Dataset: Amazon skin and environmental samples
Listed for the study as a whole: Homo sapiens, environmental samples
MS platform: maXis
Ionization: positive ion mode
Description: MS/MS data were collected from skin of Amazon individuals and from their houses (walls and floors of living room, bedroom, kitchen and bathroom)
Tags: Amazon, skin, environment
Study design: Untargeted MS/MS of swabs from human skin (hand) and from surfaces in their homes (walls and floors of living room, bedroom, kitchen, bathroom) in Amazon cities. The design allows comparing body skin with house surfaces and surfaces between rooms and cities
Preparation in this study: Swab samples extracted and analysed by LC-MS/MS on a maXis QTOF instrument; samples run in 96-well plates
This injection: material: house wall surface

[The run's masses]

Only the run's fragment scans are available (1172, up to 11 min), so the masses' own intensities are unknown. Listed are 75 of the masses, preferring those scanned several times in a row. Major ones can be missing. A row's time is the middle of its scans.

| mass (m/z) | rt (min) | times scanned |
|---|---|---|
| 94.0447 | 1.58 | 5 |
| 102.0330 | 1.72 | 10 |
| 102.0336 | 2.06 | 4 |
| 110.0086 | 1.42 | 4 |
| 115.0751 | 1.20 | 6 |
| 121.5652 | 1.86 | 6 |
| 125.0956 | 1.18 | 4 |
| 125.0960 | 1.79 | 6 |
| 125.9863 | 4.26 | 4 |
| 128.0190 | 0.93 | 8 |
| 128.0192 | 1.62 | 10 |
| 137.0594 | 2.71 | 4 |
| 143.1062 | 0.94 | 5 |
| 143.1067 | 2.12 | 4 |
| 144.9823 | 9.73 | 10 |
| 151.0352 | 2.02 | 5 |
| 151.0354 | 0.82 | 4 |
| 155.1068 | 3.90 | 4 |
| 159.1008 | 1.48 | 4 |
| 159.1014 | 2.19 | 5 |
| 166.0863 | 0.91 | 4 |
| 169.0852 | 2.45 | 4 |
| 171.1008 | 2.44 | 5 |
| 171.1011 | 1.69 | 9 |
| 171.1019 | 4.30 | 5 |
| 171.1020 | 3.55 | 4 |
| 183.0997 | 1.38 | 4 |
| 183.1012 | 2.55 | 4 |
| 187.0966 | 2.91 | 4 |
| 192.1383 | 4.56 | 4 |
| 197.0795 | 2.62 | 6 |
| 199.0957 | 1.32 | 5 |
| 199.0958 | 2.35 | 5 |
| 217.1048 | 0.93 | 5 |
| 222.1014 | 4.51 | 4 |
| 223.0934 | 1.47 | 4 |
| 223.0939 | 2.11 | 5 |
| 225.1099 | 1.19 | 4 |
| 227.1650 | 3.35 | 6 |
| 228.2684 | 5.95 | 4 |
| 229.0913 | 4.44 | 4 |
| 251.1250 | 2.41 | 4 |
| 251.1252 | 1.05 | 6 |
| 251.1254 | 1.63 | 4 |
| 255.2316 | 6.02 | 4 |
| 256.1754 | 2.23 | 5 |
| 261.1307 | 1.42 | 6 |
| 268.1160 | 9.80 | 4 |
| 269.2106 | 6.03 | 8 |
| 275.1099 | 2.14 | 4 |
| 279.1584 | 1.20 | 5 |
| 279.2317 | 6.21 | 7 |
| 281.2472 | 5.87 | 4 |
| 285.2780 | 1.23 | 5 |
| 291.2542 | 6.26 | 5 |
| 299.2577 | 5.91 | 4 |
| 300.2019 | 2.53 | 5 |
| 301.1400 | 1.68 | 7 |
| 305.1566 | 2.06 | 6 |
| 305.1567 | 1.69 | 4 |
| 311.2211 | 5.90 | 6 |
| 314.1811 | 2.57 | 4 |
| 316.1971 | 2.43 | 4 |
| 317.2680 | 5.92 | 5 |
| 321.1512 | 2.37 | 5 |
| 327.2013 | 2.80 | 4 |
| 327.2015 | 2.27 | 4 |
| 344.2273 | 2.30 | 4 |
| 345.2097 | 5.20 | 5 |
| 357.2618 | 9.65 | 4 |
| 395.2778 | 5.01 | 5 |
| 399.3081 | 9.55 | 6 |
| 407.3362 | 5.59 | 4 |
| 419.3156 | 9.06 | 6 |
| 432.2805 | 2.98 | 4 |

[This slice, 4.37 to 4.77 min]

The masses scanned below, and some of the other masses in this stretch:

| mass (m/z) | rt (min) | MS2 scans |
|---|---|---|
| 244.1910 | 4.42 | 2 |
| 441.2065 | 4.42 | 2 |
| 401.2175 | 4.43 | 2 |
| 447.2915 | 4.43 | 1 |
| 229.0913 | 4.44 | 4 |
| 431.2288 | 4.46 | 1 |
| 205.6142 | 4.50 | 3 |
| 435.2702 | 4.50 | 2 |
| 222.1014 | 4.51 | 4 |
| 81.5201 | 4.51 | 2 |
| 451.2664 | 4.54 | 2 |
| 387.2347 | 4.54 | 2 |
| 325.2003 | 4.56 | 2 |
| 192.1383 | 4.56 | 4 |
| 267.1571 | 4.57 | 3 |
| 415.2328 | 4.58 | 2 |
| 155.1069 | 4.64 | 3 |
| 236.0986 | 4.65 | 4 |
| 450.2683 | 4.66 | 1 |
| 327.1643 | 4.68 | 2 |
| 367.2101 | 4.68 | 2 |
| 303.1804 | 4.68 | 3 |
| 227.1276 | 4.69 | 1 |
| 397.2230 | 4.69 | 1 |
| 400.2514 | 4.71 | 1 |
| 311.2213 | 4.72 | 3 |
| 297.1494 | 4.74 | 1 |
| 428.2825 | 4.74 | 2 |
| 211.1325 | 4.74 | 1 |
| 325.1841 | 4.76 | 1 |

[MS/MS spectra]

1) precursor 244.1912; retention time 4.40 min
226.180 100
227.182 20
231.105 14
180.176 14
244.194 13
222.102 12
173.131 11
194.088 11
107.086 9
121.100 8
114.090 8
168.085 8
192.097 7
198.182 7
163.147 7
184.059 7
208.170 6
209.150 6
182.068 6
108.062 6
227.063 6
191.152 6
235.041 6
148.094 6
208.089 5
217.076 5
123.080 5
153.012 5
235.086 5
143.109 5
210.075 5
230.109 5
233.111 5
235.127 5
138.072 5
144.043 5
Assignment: [M+H]+ of C13H25NO3; a weak lead is N-Undecanoylglycine, CCCCCCCCCCC(=O)NCC(=O)O or something close to it.
Peak formulas, by exact mass:
226.180 = C13H24NO2+
208.170 = C13H22NO+
180.176 = C12H22N+
163.147 = C12H19+
123.080 = C8H11O+
121.100 = C9H13+
107.086 = C8H11+

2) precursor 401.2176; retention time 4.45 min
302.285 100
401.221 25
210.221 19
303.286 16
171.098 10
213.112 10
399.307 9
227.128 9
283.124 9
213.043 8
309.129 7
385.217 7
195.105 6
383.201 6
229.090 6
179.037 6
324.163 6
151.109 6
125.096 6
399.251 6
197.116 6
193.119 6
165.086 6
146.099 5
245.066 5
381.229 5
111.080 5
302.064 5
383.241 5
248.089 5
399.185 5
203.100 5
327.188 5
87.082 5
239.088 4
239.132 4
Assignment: Best ion formula, uncertain: C20H33O8+. This scan alone may not settle the call. Some main peaks are unassigned, so the spectrum may be mixed.

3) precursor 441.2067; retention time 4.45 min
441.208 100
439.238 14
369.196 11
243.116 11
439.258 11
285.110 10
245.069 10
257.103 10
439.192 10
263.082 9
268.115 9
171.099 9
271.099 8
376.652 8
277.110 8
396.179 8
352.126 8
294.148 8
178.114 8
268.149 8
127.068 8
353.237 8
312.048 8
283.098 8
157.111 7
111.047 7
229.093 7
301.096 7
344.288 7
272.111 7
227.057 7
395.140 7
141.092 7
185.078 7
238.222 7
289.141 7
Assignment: Best ion formula, uncertain: C20H34NaO9+. Another ion of the same compound would help confirm this.

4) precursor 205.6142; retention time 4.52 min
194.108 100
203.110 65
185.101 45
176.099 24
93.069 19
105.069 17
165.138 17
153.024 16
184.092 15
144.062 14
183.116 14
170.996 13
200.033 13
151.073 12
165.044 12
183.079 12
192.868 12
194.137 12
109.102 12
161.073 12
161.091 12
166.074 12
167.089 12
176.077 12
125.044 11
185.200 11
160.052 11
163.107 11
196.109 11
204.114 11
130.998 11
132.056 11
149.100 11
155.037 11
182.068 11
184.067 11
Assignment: Not annotated.

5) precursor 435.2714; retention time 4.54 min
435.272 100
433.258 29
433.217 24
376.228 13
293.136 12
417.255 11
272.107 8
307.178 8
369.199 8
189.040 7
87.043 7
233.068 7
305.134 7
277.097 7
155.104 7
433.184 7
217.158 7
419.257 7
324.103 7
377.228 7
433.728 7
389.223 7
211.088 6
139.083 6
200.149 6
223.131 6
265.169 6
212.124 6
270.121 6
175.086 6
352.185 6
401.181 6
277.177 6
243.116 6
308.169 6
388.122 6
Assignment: Not annotated.

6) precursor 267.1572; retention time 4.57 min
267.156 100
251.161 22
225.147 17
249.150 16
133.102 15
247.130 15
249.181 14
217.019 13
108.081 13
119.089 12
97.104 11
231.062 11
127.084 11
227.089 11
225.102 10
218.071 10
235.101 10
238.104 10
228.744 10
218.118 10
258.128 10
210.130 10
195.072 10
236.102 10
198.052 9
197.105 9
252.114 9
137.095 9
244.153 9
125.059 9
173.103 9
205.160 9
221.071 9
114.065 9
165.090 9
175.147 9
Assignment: Best ion formula, uncertain: C13H24NaO4+. This scan alone may not settle the call.

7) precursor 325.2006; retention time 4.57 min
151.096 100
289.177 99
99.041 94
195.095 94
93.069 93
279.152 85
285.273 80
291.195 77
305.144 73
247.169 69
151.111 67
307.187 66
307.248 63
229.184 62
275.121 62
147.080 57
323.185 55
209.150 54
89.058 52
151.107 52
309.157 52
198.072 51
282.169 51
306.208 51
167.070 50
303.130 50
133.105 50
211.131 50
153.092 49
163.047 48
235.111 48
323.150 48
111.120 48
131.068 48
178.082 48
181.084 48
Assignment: Composition C18H29O5+; not identified further. This scan alone may not settle the call. Some main peaks are unassigned, so the spectrum may be mixed.

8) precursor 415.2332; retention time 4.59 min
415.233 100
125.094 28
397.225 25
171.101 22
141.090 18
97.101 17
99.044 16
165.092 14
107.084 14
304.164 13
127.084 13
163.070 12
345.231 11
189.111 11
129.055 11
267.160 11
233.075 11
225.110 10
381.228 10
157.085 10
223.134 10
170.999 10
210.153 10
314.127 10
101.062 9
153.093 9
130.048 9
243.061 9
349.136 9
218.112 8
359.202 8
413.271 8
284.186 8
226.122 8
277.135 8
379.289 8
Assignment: Best ion formula, uncertain: C21H35O8+. Another ion of the same compound would help confirm this.

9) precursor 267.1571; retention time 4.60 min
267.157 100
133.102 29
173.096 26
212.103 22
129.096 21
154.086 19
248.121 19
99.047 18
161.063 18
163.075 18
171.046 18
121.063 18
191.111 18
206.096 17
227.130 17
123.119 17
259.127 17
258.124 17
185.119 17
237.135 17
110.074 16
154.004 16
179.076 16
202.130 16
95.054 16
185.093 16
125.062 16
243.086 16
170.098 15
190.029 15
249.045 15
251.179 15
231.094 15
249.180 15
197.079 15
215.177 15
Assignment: Best ion formula, uncertain: C13H24NaO4+. This scan alone may not settle the call. Some main peaks are unassigned, so the spectrum may be mixed.

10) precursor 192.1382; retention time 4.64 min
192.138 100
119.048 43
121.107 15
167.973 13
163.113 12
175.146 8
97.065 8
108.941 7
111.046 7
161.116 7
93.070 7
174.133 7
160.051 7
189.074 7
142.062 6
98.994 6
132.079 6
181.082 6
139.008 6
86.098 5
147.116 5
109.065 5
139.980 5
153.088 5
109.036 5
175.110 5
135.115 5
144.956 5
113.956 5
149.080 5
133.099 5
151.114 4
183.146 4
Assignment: Composition C12H18NO+; not identified further.

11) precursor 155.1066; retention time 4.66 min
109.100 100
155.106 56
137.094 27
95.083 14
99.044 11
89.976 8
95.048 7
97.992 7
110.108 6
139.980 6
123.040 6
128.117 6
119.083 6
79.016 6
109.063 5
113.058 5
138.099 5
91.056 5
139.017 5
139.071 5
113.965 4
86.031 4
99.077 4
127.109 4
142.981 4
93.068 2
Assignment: Composition C9H15O2+; not identified further. This scan alone may not settle the call.
Peak formulas, by exact mass:
155.106 = C9H15O2+ precursor
109.100 = C8H13+
99.044 = C5H7O2+
95.048 = C6H7O+

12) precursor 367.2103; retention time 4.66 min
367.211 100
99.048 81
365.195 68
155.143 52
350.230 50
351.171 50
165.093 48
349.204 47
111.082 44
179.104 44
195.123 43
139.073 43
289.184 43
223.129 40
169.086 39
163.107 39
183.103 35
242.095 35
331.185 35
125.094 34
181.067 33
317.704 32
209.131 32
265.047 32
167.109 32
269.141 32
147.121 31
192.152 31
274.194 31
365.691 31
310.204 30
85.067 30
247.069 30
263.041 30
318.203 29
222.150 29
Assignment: Best ion formula, uncertain: C20H31O6+. This scan alone may not settle the call. Some main peaks are unassigned, so the spectrum may be mixed.

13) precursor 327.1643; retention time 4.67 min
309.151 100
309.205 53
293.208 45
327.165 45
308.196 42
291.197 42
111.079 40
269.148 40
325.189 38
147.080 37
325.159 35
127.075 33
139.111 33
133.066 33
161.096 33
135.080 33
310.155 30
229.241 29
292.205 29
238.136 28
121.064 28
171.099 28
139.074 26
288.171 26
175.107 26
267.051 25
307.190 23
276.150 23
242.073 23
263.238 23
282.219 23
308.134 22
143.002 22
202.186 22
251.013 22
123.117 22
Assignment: By mass alone: 123.117 C9H15+.

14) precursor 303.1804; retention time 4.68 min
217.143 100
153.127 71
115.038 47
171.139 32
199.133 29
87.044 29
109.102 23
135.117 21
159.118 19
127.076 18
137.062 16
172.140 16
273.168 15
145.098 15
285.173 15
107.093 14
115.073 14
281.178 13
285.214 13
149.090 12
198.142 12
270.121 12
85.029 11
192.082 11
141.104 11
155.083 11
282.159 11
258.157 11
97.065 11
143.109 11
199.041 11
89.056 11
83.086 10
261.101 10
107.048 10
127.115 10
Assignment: Composition C15H27O6+; not identified further.

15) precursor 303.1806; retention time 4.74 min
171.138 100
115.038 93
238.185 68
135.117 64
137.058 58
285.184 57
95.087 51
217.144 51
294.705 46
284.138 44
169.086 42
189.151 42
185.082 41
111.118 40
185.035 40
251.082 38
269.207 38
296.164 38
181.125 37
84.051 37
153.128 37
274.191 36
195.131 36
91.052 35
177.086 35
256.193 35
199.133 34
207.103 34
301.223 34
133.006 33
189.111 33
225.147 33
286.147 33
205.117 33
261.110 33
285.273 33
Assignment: Best ion formula, uncertain: C15H27O6+. Some main peaks are unassigned, so the spectrum may be mixed.

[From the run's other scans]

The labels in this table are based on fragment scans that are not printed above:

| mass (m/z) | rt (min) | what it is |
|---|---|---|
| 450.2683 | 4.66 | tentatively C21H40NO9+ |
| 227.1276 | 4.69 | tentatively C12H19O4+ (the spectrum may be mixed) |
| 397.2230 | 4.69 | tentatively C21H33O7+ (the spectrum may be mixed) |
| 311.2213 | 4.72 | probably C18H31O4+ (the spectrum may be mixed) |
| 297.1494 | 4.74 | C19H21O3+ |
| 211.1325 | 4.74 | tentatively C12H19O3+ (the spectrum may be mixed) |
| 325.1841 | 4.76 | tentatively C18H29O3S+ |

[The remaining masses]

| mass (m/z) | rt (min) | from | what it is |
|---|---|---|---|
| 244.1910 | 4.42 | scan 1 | tentatively N-Undecanoylglycine or an isomer, C13H25NO3 [M+H]+ |
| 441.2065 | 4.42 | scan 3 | tentatively C20H34NaO9+ |
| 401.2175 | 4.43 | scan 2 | tentatively C20H33O8+ (the spectrum may be mixed) |
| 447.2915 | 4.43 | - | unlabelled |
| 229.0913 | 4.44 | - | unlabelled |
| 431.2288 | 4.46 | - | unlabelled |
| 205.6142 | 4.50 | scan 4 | unlabelled |
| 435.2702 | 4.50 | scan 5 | unlabelled |
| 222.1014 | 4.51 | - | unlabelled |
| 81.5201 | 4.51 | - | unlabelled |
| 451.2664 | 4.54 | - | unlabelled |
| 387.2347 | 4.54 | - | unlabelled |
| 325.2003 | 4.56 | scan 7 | probably C18H29O5+ (the spectrum may be mixed) |
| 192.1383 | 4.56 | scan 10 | probably C12H18NO+ |
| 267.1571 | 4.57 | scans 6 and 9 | tentatively C13H24NaO4+ |
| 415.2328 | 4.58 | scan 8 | tentatively C21H35O8+ |
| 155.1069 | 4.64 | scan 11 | probably C9H15O2+ |
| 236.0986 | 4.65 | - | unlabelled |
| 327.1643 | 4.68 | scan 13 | unlabelled |
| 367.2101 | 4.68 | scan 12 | tentatively C20H31O6+ (the spectrum may be mixed) |
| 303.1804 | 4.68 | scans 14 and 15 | probably C15H27O6+ |
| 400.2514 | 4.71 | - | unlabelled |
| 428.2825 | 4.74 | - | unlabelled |